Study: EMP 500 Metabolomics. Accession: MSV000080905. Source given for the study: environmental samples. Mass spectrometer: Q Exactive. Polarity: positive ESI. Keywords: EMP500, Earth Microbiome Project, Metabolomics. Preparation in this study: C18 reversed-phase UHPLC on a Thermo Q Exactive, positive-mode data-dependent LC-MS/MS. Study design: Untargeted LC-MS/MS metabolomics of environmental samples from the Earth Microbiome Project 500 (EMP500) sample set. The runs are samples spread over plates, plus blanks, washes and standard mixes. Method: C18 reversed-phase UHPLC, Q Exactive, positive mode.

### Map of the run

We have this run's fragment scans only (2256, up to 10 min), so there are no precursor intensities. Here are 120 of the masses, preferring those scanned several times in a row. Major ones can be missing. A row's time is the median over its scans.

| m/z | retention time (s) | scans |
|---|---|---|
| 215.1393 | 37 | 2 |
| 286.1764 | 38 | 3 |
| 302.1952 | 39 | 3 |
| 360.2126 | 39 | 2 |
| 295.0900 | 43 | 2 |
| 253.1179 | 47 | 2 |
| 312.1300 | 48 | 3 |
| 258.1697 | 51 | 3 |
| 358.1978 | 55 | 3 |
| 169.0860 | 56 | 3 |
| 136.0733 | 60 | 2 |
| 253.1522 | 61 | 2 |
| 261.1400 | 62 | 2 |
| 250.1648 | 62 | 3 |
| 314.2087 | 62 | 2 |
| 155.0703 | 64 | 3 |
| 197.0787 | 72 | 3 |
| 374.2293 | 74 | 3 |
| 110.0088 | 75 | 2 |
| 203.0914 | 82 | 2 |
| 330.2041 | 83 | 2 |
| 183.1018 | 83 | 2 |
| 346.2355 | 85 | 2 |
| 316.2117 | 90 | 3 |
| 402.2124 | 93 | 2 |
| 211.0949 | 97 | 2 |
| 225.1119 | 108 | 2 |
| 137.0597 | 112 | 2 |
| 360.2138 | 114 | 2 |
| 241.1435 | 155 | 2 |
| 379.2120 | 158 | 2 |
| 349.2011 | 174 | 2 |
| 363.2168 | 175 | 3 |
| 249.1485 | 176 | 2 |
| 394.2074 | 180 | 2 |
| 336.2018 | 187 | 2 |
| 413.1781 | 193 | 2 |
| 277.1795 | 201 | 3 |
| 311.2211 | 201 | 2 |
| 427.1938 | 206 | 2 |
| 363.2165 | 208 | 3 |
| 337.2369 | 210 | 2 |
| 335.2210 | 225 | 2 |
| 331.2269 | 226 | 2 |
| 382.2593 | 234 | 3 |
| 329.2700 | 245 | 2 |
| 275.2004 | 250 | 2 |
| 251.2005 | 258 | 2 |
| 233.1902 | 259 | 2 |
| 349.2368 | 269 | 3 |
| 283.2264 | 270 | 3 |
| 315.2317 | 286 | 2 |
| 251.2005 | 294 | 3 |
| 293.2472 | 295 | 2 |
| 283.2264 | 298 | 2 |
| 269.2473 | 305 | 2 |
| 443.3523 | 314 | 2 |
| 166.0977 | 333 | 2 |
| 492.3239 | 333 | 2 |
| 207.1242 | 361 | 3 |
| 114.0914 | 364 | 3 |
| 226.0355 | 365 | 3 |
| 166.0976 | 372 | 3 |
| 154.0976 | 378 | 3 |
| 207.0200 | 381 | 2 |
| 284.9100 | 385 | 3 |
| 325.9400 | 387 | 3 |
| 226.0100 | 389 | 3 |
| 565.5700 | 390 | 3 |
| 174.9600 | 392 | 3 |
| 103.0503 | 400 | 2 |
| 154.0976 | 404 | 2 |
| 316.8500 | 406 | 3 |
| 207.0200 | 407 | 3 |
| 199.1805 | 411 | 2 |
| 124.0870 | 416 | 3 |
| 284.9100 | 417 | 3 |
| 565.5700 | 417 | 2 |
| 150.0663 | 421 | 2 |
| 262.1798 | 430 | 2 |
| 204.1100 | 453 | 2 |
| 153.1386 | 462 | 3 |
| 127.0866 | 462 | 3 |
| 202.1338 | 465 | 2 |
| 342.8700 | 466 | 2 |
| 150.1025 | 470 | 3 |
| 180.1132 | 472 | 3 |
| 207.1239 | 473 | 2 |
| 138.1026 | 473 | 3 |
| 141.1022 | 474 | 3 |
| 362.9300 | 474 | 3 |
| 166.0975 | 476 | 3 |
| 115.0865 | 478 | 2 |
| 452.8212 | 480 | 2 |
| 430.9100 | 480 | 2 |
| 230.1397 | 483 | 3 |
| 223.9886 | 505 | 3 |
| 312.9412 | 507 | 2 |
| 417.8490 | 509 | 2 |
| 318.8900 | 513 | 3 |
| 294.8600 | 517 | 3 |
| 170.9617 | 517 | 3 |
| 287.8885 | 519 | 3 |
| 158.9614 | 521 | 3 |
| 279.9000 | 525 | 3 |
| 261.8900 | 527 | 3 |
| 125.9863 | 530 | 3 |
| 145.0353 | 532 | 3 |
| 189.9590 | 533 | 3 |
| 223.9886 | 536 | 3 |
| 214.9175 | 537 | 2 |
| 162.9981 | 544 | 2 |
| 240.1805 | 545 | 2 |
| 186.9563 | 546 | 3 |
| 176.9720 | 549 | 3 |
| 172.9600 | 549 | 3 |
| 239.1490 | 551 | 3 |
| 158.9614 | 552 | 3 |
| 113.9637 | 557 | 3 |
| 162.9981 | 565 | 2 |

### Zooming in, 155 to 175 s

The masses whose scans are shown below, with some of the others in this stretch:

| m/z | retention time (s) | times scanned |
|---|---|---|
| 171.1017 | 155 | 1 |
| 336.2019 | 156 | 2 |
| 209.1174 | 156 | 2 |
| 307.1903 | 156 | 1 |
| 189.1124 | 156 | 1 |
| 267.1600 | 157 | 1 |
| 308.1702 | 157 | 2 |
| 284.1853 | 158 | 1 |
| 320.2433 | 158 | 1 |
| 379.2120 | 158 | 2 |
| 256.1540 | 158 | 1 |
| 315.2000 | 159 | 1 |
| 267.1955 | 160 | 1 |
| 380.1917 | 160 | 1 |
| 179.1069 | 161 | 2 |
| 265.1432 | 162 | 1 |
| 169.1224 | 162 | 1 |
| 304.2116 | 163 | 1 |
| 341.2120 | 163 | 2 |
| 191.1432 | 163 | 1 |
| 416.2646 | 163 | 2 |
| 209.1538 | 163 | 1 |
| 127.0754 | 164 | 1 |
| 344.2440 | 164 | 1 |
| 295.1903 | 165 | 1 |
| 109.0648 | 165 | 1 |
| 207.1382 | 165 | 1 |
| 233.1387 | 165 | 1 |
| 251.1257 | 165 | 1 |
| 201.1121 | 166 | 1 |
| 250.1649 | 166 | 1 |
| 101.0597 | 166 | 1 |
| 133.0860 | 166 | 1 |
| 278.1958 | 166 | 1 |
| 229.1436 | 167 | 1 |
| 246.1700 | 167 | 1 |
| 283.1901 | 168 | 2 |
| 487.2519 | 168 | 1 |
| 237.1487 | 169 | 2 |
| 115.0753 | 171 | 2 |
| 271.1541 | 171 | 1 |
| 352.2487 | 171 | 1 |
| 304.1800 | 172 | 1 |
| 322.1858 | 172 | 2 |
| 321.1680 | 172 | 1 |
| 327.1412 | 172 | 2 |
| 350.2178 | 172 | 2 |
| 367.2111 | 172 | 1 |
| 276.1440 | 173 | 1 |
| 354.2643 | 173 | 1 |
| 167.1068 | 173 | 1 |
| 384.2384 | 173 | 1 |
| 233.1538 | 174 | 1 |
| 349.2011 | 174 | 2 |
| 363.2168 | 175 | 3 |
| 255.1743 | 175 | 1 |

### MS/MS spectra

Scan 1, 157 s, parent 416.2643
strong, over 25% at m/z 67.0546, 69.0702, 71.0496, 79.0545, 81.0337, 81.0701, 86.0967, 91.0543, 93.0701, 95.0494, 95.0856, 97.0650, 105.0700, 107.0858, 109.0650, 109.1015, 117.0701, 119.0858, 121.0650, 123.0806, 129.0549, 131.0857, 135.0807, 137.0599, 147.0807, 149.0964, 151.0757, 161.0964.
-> Tentative composition C21H38NO7+. Estimated probability 0.78.
Annotated peaks:
- 67.0546 = C5H7+
- 69.0702 = C5H9+
- 71.0496 = C4H7O+
- 79.0545 = C6H7+
- 81.0337 = C5H5O+
- 81.0701 = C6H9+
- 91.0543 = C7H7+
- 93.0701 = C7H9+
- 95.0494 = C6H7O+
- 95.0856 = C7H11+
- 97.0650 = C6H9O+
- 105.0700 = C8H9+
- 107.0858 = C8H11+
- 109.0650 = C7H9O+
- 109.1015 = C8H13+
- 117.0701 = C9H9+
- 119.0858 = C9H11+
- 121.0650 = C8H9O+
- 123.0806 = C8H11O+
- 129.0549 = C6H9O3+
- 131.0857 = C10H11+
- 135.0807 = C9H11O+
- 137.0599 = C8H9O2+
- 147.0807 = C10H11O+
- 149.0964 = C10H13O+
- 151.0757 = C9H11O2+
- 161.0964 = C11H13O+

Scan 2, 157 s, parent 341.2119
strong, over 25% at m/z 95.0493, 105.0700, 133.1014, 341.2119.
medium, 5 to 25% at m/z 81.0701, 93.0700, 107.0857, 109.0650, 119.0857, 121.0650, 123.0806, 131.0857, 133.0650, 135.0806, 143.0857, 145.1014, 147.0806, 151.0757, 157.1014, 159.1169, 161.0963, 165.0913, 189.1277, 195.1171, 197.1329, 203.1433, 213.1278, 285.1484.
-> Ion formula C22H29O3+; adduct and structure open. Estimated probability 1.00.
Annotated peaks:
- 81.0701 = C6H9+
- 93.0700 = C7H9+
- 95.0493 = C6H7O+
- 105.0700 = C8H9+
- 107.0857 = C8H11+
- 109.0650 = C7H9O+
- 119.0857 = C9H11+
- 121.0650 = C8H9O+
- 123.0806 = C8H11O+
- 131.0857 = C10H11+
- 133.0650 = C9H9O+
- 133.1014 = C10H13+
- 135.0806 = C9H11O+
- 143.0857 = C11H11+
- 145.1014 = C11H13+
- 147.0806 = C10H11O+
- 151.0757 = C9H11O2+
- 157.1014 = C12H13+
- 159.1169 = C12H15+
- 161.0963 = C11H13O+
- 165.0913 = C10H13O2+
- 189.1277 = C13H17O+
- 195.1171 = C15H15+
- 197.1329 = C15H17+
- 203.1433 = C14H19O+
- 213.1278 = C15H17O+
- 285.1484 = C18H21O3+ loss of C4H8
- 341.2119 = C22H29O3+ (precursor)

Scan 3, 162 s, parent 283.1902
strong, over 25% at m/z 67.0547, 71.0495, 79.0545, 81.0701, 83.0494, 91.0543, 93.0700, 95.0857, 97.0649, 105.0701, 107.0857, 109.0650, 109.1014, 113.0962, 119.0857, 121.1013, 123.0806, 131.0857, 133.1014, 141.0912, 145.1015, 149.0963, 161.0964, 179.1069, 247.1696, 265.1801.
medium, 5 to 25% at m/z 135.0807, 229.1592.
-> Ion formula C16H27O4+; adduct and structure open. Estimated probability 1.00.
Annotated peaks:
- 67.0547 = C5H7+
- 71.0495 = C4H7O+
- 79.0545 = C6H7+
- 81.0701 = C6H9+
- 83.0494 = C5H7O+
- 91.0543 = C7H7+
- 93.0700 = C7H9+
- 95.0857 = C7H11+
- 97.0649 = C6H9O+
- 105.0701 = C8H9+
- 107.0857 = C8H11+
- 109.0650 = C7H9O+
- 109.1014 = C8H13+
- 113.0962 = C7H13O+
- 119.0857 = C9H11+
- 121.1013 = C9H13+
- 123.0806 = C8H11O+
- 131.0857 = C10H11+
- 133.1014 = C10H13+
- 135.0807 = C9H11O+
- 141.0912 = C8H13O2+
- 145.1015 = C11H13+
- 149.0963 = C10H13O+
- 179.1069 = C11H15O2+
- 229.1592 = C16H21O+ loss of 3 H2O
- 247.1696 = C16H23O2+ loss of 2 H2O
- 265.1801 = C16H25O3+ loss of H2O

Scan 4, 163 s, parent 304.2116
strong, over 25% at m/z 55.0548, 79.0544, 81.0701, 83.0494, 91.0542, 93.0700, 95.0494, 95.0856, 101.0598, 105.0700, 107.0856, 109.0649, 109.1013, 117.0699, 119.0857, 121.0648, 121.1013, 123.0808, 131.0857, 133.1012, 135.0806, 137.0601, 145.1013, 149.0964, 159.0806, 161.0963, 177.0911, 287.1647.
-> Tentative composition C15H30NO5+. This spectrum alone may not be enough to confirm it. Estimated probability 0.56.
Annotated peaks:
- 55.0548 = C4H7+
- 79.0544 = C6H7+
- 81.0701 = C6H9+
- 83.0494 = C5H7O+
- 91.0542 = C7H7+
- 93.0700 = C7H9+
- 95.0494 = C6H7O+
- 95.0856 = C7H11+
- 101.0598 = C5H9O2+
- 105.0700 = C8H9+
- 107.0856 = C8H11+
- 109.0649 = C7H9O+
- 109.1013 = C8H13+
- 117.0699 = C9H9+
- 119.0857 = C9H11+
- 121.0648 = C8H9O+
- 121.1013 = C9H13+
- 123.0808 = C8H11O+
- 131.0857 = C10H11+
- 133.1012 = C10H13+
- 135.0806 = C9H11O+
- 137.0601 = C8H9O2+
- 145.1013 = C11H13+
- 149.0964 = C10H13O+
- 159.0806 = C11H11O+
- 161.0963 = C11H13O+

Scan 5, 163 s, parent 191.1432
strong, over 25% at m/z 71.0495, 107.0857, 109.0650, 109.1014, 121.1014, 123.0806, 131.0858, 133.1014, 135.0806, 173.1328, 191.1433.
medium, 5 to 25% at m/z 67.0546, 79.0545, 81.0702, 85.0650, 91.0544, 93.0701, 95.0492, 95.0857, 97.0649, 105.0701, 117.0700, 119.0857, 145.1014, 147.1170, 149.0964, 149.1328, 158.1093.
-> Ion formula C13H19O+; adduct and structure open. Estimated probability 1.00.
Annotated peaks:
- 67.0546 = C5H7+
- 71.0495 = C4H7O+
- 79.0545 = C6H7+
- 81.0702 = C6H9+
- 85.0650 = C5H9O+
- 91.0544 = C7H7+
- 93.0701 = C7H9+ loss of C6H10O
- 95.0492 = C6H7O+ loss of C7H12
- 95.0857 = C7H11+ loss of C6H8O
- 97.0649 = C6H9O+ loss of C7H10
- 105.0701 = C8H9+ loss of C5H10O
- 107.0857 = C8H11+ loss of C5H8O
- 109.0650 = C7H9O+ loss of C6H10
- 109.1014 = C8H13+ loss of C5H6O
- 117.0700 = C9H9+ loss of C4H10O
- 119.0857 = C9H11+ loss of C4H8O
- 121.1014 = C9H13+ loss of C4H6O
- 123.0806 = C8H11O+ loss of C5H8
- 131.0858 = C10H11+ loss of C3H8O
- 133.1014 = C10H13+ loss of C3H6O
- 135.0806 = C9H11O+ loss of C4H8
- 145.1014 = C11H13+ loss of C2H6O
- 147.1170 = C11H15+ loss of C2H4O
- 149.0964 = C10H13O+ loss of C3H6
- 149.1328 = C11H17+ loss of C2H2O
- 173.1328 = C13H17+ loss of H2O
- 191.1433 = C13H19O+ (precursor)

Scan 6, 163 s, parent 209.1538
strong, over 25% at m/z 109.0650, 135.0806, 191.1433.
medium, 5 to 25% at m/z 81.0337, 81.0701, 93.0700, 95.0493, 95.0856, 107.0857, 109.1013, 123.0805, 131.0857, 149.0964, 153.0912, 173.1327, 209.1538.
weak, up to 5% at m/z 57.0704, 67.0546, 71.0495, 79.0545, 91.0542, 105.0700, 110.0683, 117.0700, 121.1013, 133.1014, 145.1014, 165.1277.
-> Ion C13H21O2+, likely [M+H]+ of C13H20O2; structure open. Estimated probability 0.84.
Annotated peaks:
- 57.0704 = C4H9+
- 71.0495 = C4H7O+
- 81.0337 = C5H5O+
- 81.0701 = C6H9+
- 93.0700 = C7H9+
- 95.0493 = C6H7O+
- 95.0856 = C7H11+
- 105.0700 = C8H9+
- 107.0857 = C8H11+
- 109.0650 = C7H9O+
- 109.1013 = C8H13+
- 121.1013 = C9H13+ loss of C4H8O2
- 123.0805 = C8H11O+ loss of C5H10O
- 131.0857 = C10H11+
- 135.0806 = C9H11O+ loss of C4H10O
- 149.0964 = C10H13O+ loss of C3H8O
- 153.0912 = C9H13O2+ loss of C4H8
- 173.1327 = C13H17+ loss of 2 H2O
- 191.1433 = C13H19O+ loss of H2O
- 209.1538 = C13H21O2+ (precursor)

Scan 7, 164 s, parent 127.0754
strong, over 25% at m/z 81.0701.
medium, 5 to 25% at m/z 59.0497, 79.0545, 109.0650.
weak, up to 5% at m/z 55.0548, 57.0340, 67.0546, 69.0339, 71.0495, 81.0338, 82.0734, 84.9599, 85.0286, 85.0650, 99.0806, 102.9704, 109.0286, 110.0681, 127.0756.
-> Ion formula C7H11O2+; adduct and structure open. Estimated probability 1.00.
Annotated peaks:
- 59.0497 = C3H7O+ loss of C4H4O
- 79.0545 = C6H7+ loss of CH4O2
- 81.0701 = C6H9+ loss of CH2O2
- 109.0650 = C7H9O+ loss of H2O
- 127.0756 = C7H11O2+ (precursor)

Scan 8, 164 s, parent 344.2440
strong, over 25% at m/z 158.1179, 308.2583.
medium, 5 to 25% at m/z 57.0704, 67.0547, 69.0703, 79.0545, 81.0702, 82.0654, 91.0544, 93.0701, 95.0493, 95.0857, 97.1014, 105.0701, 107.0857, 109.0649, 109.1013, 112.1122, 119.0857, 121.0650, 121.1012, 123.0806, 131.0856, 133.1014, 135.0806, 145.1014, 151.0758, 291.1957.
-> Tentative composition C18H34NO5+. Estimated probability 0.57.
Annotated peaks:
- 57.0704 = C4H9+
- 67.0547 = C5H7+
- 69.0703 = C5H9+
- 79.0545 = C6H7+
- 81.0702 = C6H9+
- 91.0544 = C7H7+
- 93.0701 = C7H9+
- 95.0493 = C6H7O+
- 95.0857 = C7H11+
- 97.1014 = C7H13+
- 105.0701 = C8H9+
- 107.0857 = C8H11+
- 109.0649 = C7H9O+
- 109.1013 = C8H13+
- 119.0857 = C9H11+
- 121.0650 = C8H9O+
- 121.1012 = C9H13+
- 123.0806 = C8H11O+
- 131.0856 = C10H11+
- 133.1014 = C10H13+
- 135.0806 = C9H11O+
- 145.1014 = C11H13+
- 151.0758 = C9H11O2+
- 158.1179 = C8H16NO2+
- 291.1957 = C18H27O3+ loss of 2 H2O + NH3

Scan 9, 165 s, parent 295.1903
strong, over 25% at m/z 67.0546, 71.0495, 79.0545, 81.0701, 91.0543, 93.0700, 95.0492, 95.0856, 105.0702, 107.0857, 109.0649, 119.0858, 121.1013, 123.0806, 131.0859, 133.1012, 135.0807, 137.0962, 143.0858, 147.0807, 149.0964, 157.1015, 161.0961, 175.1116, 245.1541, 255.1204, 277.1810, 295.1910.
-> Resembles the [M+H-H2O]+ spectrum of FA 18:3;O2 (m/z 293.2111); the precursor differs by +O -CH2. That gives C17H27O4+. The scaffold is a hypothesis.
Annotated peaks:
- 67.0546 = C5H7+
- 71.0495 = C4H7O+
- 79.0545 = C6H7+
- 81.0701 = C6H9+
- 91.0543 = C7H7+
- 93.0700 = C7H9+
- 95.0492 = C6H7O+
- 95.0856 = C7H11+
- 105.0702 = C8H9+
- 107.0857 = C8H11+
- 109.0649 = C7H9O+
- 119.0858 = C9H11+
- 121.1013 = C9H13+
- 123.0806 = C8H11O+
- 131.0859 = C10H11+
- 133.1012 = C10H13+
- 135.0807 = C9H11O+
- 137.0962 = C9H13O+
- 147.0807 = C10H11O+
- 149.0964 = C10H13O+
- 157.1015 = C12H13+
- 161.0961 = C11H13O+
- 277.1810 = C17H25O3+ loss of H2O
- 295.1910 = C17H27O4+ (precursor)

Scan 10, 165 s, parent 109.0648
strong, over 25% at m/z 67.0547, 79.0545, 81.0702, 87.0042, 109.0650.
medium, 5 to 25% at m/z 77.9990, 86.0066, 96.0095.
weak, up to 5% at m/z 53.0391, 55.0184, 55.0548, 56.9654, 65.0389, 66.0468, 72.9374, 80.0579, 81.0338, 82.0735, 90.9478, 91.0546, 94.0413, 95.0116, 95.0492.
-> Ion formula C7H9O+; adduct and structure open. Estimated probability 1.00.
Annotated peaks:
- 53.0391 = C4H5+ loss of C3H4O
- 67.0547 = C5H7+ loss of C2H2O
- 79.0545 = C6H7+ loss of CH2O
- 81.0338 = C5H5O+ loss of C2H4
- 81.0702 = C6H9+ loss of CO
- 109.0650 = C7H9O+ (precursor)

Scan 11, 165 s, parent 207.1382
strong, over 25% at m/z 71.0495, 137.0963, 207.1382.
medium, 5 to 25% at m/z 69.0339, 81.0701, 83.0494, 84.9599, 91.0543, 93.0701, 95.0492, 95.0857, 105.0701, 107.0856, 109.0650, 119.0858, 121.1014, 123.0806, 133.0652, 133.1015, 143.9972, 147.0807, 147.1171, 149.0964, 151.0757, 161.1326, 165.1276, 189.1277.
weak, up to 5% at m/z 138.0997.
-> Ion formula C13H19O2+; adduct and structure open. Estimated probability 0.99.
Annotated peaks:
- 69.0339 = C4H5O+
- 71.0495 = C4H7O+
- 81.0701 = C6H9+
- 83.0494 = C5H7O+
- 91.0543 = C7H7+
- 93.0701 = C7H9+
- 95.0492 = C6H7O+
- 95.0857 = C7H11+
- 105.0701 = C8H9+
- 107.0856 = C8H11+
- 109.0650 = C7H9O+ loss of C6H10O
- 119.0858 = C9H11+ loss of C4H8O2
- 121.1014 = C9H13+ loss of C4H6O2
- 123.0806 = C8H11O+ loss of C5H8O
- 133.0652 = C9H9O+ loss of C4H10O
- 133.1015 = C10H13+ loss of C3H6O2
- 137.0963 = C9H13O+ loss of C4H6O
- 147.0807 = C10H11O+ loss of C3H8O
- 147.1171 = C11H15+ loss of C2H4O2
- 149.0964 = C10H13O+ loss of C3H6O
- 151.0757 = C9H11O2+ loss of C4H8
- 161.1326 = C12H17+ loss of CH2O2
- 165.1276 = C11H17O+ loss of C2H2O
- 189.1277 = C13H17O+ loss of H2O
- 207.1382 = C13H19O2+ (precursor)

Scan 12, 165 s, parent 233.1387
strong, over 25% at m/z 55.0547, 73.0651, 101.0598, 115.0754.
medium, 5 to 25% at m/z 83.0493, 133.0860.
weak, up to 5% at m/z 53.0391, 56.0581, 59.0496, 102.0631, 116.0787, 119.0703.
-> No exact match. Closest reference: Ethylene glycol diglycidyl ether, C(COCC1CO1)OCC1CO1 ([M+H]+ 175.0965), shifted by +58.0419 (+C3H6O). Ion C11H21O5+, neutral C11H20O5. The formula is firmer than the structure.
Annotated peaks:
- 55.0547 = C4H7+
- 59.0496 = C3H7O+
- 73.0651 = C4H9O+
- 83.0493 = C5H7O+
- 101.0598 = C5H9O2+
- 115.0754 = C6H11O2+
- 119.0703 = C5H11O3+
- 133.0860 = C6H13O3+

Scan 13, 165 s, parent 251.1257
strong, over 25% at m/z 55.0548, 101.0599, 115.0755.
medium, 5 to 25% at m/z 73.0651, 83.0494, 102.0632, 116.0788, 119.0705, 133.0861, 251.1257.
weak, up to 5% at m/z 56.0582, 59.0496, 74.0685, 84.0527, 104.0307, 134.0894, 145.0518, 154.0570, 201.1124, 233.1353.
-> Tentative composition C12H20NaO4+. A better scan would help confirm this. Estimated probability 0.79.
Annotated peaks:
- 55.0548 = C4H7+
- 73.0651 = C4H9O+
- 83.0494 = C5H7O+
- 101.0599 = C5H9O2+
- 115.0755 = C6H11O2+
- 119.0705 = C5H11O3+
- 133.0861 = C6H13O3+
- 251.1257 = C12H20NaO4+ (precursor)

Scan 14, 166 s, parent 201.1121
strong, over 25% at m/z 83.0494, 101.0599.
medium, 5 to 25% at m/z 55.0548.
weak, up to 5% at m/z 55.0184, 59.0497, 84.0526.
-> Ion formula C10H17O4+; adduct and structure open. Estimated probability 1.00.
Annotated peaks:
- 55.0548 = C4H7+
- 83.0494 = C5H7O+
- 101.0599 = C5H9O2+

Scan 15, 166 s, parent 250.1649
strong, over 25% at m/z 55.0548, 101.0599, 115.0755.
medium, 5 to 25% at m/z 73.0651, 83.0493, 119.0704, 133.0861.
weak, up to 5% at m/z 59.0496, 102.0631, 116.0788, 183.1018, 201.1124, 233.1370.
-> Comes out with scan 12, and together they fit one molecule, C11H20O5, as [M+H]+ there and [M+NH4]+ here. The ion is then C11H24NO5+.
Annotated peaks:
- 55.0548 = C4H7+
- 73.0651 = C4H9O+
- 83.0493 = C5H7O+
- 101.0599 = C5H9O2+
- 115.0755 = C6H11O2+
- 119.0704 = C5H11O3+
- 133.0861 = C6H13O3+

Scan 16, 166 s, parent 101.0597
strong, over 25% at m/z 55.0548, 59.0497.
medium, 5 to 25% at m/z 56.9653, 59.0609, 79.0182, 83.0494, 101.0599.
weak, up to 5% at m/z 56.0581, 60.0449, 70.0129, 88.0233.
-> Likely 5-valerolactone, O=C1CCCCO1 or a close isomer (C5H8O2, [M+H]+). Estimated probability 0.74. Likely class: Lactones.
Structure candidates for C5H8O2 [M+H]+, most likely first:
- 5-valerolactone, O=C1CCCCO1: 0.12
- Gamma-Valerolactone, CC1CCC(=O)O1: 0.04
- something else: 0.84
Annotated peaks:
- 55.0548 = C4H7+ loss of CH2O2
- 59.0497 = C3H7O+ loss of C2H2O
- 83.0494 = C5H7O+ loss of H2O
- 101.0599 = C5H9O2+ (precursor)

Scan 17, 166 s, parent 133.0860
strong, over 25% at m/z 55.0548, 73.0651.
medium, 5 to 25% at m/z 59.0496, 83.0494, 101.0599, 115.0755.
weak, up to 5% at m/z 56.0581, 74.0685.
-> Ion formula C6H13O3+; adduct and structure open. Estimated probability 1.00.
Annotated peaks:
- 55.0548 = C4H7+ loss of C2H6O3
- 59.0496 = C3H7O+ loss of C3H6O2
- 73.0651 = C4H9O+ loss of C2H4O2
- 83.0494 = C5H7O+
- 101.0599 = C5H9O2+ loss of CH4O
- 115.0755 = C6H11O2+ loss of H2O

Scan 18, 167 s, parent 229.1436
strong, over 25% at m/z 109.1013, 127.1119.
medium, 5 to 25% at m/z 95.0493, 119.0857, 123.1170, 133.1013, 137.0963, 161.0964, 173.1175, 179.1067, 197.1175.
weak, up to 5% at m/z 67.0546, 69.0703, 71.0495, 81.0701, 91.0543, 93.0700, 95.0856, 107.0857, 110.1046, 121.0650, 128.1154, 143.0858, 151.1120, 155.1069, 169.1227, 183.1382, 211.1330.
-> Ion C12H21O4+, likely [M+H]+ of C12H20O4; structure open. Estimated probability 0.99. Likely class: Keto acids and derivatives.
Annotated peaks:
- 95.0493 = C6H7O+
- 95.0856 = C7H11+
- 109.1013 = C8H13+
- 119.0857 = C9H11+
- 123.1170 = C9H15+
- 127.1119 = C8H15O+
- 133.1013 = C10H13+
- 137.0963 = C9H13O+ loss of C3H8O3
- 151.1120 = C10H15O+ loss of C2H6O3
- 155.1069 = C9H15O2+ loss of C3H6O2
- 161.0964 = C11H13O+
- 173.1175 = C9H17O3+ loss of C3H4O
- 179.1067 = C11H15O2+
- 197.1175 = C11H17O3+ loss of CH4O

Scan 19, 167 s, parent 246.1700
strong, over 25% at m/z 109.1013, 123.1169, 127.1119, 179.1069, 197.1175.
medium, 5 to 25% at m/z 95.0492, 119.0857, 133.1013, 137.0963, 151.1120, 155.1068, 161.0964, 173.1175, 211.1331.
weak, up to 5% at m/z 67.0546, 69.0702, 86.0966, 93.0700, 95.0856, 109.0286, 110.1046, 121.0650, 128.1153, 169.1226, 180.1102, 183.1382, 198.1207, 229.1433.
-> Elutes with scan 18, and together they fit one molecule, C12H20O4, as [M+H]+ there and [M+NH4]+ here. Tentatively the lipid FA 11:2;O2 methyl ester (C12H20O4, [M+NH4]+). Estimated probability 0.50.
Annotated peaks:
- 95.0492 = C6H7O+
- 95.0856 = C7H11+
- 109.1013 = C8H13+
- 119.0857 = C9H11+
- 123.1169 = C9H15+
- 127.1119 = C8H15O+
- 133.1013 = C10H13+
- 137.0963 = C9H13O+
- 151.1120 = C10H15O+
- 155.1068 = C9H15O2+ loss of C3H9NO2
- 161.0964 = C11H13O+
- 173.1175 = C9H17O3+ loss of C3H7NO
- 179.1069 = C11H15O2+
- 197.1175 = C11H17O3+
- 211.1331 = C12H19O3+ loss of H2O + NH3

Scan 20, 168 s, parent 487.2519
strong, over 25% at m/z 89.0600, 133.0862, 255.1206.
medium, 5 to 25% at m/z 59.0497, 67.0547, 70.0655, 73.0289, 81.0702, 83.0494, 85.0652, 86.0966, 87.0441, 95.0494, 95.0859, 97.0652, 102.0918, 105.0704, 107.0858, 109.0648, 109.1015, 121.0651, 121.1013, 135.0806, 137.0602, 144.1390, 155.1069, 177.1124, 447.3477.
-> Elutes with scan 12, and the two masses fit one molecule, C11H20O5, as [M+H]+ there and [2M+Na]+ here. Without that clue: Tentative composition C20H35N6O8+. This spectrum alone may not be enough to confirm it. Estimated probability 0.72.
Annotated peaks:
- 59.0497 = C3H7O+
- 67.0547 = C5H7+
- 70.0655 = C4H8N+
- 73.0289 = C3H5O2+
- 81.0702 = C6H9+
- 83.0494 = C5H7O+
- 85.0652 = C5H9O+
- 86.0966 = C5H12N+
- 87.0441 = C4H7O2+
- 89.0600 = C4H9O2+
- 95.0494 = C6H7O+
- 95.0859 = C7H11+
- 97.0652 = C6H9O+
- 102.0918 = C5H12NO+
- 105.0704 = C8H9+
- 107.0858 = C8H11+
- 109.0648 = C7H9O+
- 109.1015 = C8H13+
- 121.0651 = C8H9O+
- 121.1013 = C9H13+
- 133.0862 = C6H13O3+
- 135.0806 = C9H11O+
- 137.0602 = C8H9O2+
- 144.1390 = C8H18NO+
- 155.1069 = C9H15O2+
- 177.1124 = C8H17O4+

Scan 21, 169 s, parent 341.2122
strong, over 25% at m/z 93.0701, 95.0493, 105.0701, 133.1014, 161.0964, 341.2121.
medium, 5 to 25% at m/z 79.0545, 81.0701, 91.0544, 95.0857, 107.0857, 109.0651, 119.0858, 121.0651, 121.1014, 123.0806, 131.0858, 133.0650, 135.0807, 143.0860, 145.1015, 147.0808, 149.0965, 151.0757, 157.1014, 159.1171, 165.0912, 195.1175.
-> Ion formula C22H29O3+; adduct and structure open. Estimated probability 1.00.
Annotated peaks:
- 79.0545 = C6H7+
- 81.0701 = C6H9+
- 91.0544 = C7H7+
- 93.0701 = C7H9+
- 95.0493 = C6H7O+
- 95.0857 = C7H11+
- 105.0701 = C8H9+
- 107.0857 = C8H11+
- 109.0651 = C7H9O+
- 119.0858 = C9H11+
- 121.0651 = C8H9O+
- 121.1014 = C9H13+
- 123.0806 = C8H11O+
- 131.0858 = C10H11+
- 133.0650 = C9H9O+
- 133.1014 = C10H13+
- 135.0807 = C9H11O+
- 143.0860 = C11H11+
- 145.1015 = C11H13+
- 147.0808 = C10H11O+
- 149.0965 = C10H13O+
- 151.0757 = C9H11O2+
- 157.1014 = C12H13+
- 159.1171 = C12H15+
- 161.0964 = C11H13O+
- 165.0912 = C10H13O2+
- 195.1175 = C15H15+
- 341.2121 = C22H29O3+ (precursor)

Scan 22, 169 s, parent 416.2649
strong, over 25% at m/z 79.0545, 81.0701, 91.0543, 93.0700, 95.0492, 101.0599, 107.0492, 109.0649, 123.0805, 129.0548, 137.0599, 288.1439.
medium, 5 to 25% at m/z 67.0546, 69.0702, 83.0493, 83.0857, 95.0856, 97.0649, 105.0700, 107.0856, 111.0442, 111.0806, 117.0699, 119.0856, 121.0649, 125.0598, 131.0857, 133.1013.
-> Tentative composition C21H38NO7+. Estimated probability 0.78.
Annotated peaks:
- 67.0546 = C5H7+
- 69.0702 = C5H9+
- 79.0545 = C6H7+
- 81.0701 = C6H9+
- 83.0493 = C5H7O+
- 83.0857 = C6H11+
- 91.0543 = C7H7+
- 93.0700 = C7H9+
- 95.0492 = C6H7O+
- 95.0856 = C7H11+
- 97.0649 = C6H9O+
- 101.0599 = C5H9O2+
- 105.0700 = C8H9+
- 107.0492 = C7H7O+
- 107.0856 = C8H11+
- 109.0649 = C7H9O+
- 111.0442 = C6H7O2+
- 111.0806 = C7H11O+
- 117.0699 = C9H9+
- 119.0856 = C9H11+
- 121.0649 = C8H9O+
- 123.0805 = C8H11O+
- 125.0598 = C7H9O2+
- 129.0548 = C6H9O3+
- 131.0857 = C10H11+
- 133.1013 = C10H13+
- 137.0599 = C8H9O2+
- 288.1439 = C13H22NO6+

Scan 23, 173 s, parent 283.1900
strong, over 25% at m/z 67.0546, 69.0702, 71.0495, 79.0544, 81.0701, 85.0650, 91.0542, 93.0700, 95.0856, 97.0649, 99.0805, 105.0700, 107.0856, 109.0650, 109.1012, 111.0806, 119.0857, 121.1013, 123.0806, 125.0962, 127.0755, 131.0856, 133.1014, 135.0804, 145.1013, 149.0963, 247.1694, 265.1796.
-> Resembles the [M+H-H2O]+ spectrum of FA 18:2;O3 (m/z 311.2217); the precursor differs by -C2H4. Ion formula C16H27O4+. The formula is firmer than the structure.
Annotated peaks:
- 67.0546 = C5H7+
- 69.0702 = C5H9+
- 79.0544 = C6H7+
- 81.0701 = C6H9+
- 91.0542 = C7H7+
- 93.0700 = C7H9+
- 95.0856 = C7H11+
- 97.0649 = C6H9O+
- 105.0700 = C8H9+
- 107.0856 = C8H11+
- 109.0650 = C7H9O+
- 109.1012 = C8H13+
- 111.0806 = C7H11O+
- 119.0857 = C9H11+
- 121.1013 = C9H13+
- 123.0806 = C8H11O+
- 125.0962 = C8H13O+
- 131.0856 = C10H11+
- 133.1014 = C10H13+
- 135.0804 = C9H11O+
- 145.1013 = C11H13+
- 149.0963 = C10H13O+
- 247.1694 = C16H23O2+ loss of 2 H2O
- 265.1796 = C16H25O3+ loss of H2O

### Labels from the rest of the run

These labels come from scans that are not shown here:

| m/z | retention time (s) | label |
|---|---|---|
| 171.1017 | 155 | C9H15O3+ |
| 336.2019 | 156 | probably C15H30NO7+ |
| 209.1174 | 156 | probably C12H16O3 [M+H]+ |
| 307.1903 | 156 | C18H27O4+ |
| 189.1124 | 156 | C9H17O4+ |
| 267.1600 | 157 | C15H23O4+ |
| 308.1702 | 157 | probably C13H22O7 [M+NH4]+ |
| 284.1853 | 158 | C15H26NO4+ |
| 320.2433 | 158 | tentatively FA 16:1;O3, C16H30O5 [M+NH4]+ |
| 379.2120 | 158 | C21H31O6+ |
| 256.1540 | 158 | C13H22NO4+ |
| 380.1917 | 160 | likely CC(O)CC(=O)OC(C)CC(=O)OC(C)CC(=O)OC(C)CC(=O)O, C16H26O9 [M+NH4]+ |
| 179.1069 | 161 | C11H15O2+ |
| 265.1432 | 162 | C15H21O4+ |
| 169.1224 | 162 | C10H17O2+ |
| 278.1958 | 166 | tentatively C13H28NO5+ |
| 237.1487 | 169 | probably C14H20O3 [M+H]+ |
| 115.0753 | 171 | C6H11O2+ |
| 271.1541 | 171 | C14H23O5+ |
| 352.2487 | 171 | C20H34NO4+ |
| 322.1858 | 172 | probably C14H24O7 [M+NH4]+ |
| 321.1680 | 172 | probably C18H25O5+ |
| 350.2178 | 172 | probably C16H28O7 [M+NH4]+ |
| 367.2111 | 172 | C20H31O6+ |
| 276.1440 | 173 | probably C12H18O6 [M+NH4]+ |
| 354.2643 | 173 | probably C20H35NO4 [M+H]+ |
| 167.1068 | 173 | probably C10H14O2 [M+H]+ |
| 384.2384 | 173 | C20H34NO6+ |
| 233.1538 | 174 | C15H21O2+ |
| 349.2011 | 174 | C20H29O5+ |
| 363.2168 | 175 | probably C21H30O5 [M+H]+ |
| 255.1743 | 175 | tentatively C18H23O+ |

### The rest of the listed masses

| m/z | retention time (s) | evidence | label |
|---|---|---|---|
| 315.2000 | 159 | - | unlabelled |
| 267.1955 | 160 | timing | probably [M+H-2H2O]+ of the molecule that gives 320.2433 (tentatively FA 16:1;O3) |
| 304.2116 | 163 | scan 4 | tentatively C15H30NO5+ |
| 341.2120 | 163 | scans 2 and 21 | C22H29O3+ |
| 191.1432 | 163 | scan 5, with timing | probably [M+H-H2O]+ of the molecule that gives 209.1538 (C13H20O2) |
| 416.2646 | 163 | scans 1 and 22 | tentatively C21H38NO7+ |
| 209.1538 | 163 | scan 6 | probably C13H20O2 [M+H]+ |
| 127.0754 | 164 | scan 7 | C7H11O2+ |
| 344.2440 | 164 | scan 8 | tentatively C18H34NO5+ |
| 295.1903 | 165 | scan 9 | C17H27O4+ |
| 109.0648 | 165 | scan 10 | C7H9O+ |
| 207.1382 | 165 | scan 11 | C13H19O2+ |
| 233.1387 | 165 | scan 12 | probably C11H20O5 [M+H]+ |
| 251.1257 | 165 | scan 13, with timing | probably [M+Na]+ of the molecule that gives 246.1700 (tentatively FA 11:2;O2 methyl ester) |
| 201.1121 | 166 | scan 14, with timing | probably [2M+H]+ of the molecule that gives 101.0597 (likely 5-valerolactone or an isomer) |
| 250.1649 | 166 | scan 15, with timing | probably [M+NH4]+ of the molecule that gives 233.1387 (C11H20O5) |
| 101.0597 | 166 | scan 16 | likely 5-valerolactone or an isomer, C5H8O2 [M+H]+ |
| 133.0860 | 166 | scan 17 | C6H13O3+ |
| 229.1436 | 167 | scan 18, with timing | probably [M+H]+ of the molecule that gives 246.1700 (tentatively FA 11:2;O2 methyl ester) |
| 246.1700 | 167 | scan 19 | tentatively FA 11:2;O2 methyl ester, C12H20O4 [M+NH4]+ |
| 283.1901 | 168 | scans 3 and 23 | C16H27O4+ |
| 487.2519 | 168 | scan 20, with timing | tentatively C20H35N6O8+, though it may just be [2M+Na]+ of the molecule that gives 233.1387 (C11H20O5) |
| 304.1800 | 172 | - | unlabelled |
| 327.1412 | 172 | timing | probably [M+Na]+ of the molecule that gives 322.1858 (C14H24O7) |

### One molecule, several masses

- At 158 s, 2 masses probably come from one molecule, tentatively FA 16:1;O3 (C16H30O5): 320.2433 [M+NH4]+ and 267.1955 [M+H-2H2O]+.
- At 163 s, 2 masses probably come from one molecule, C13H20O2: 209.1538 [M+H]+ and 191.1432 [M+H-H2O]+.
- At 165 s, 2 masses probably come from one molecule, C11H20O5: 233.1387 [M+H]+ and 250.1649 [M+NH4]+.
- At 166 s, 2 masses probably come from one molecule, likely 5-valerolactone or an isomer (C5H8O2): 101.0597 [M+H]+ and 201.1121 [2M+H]+.
- At 167 s, 3 masses probably come from one molecule, tentatively FA 11:2;O2 methyl ester (C12H20O4): 246.1700 [M+NH4]+, 229.1436 [M+H]+ and 251.1257 [M+Na]+.
- At 172 s, 2 masses probably come from one molecule, C14H24O7: 322.1858 [M+NH4]+ and 327.1412 [M+Na]+.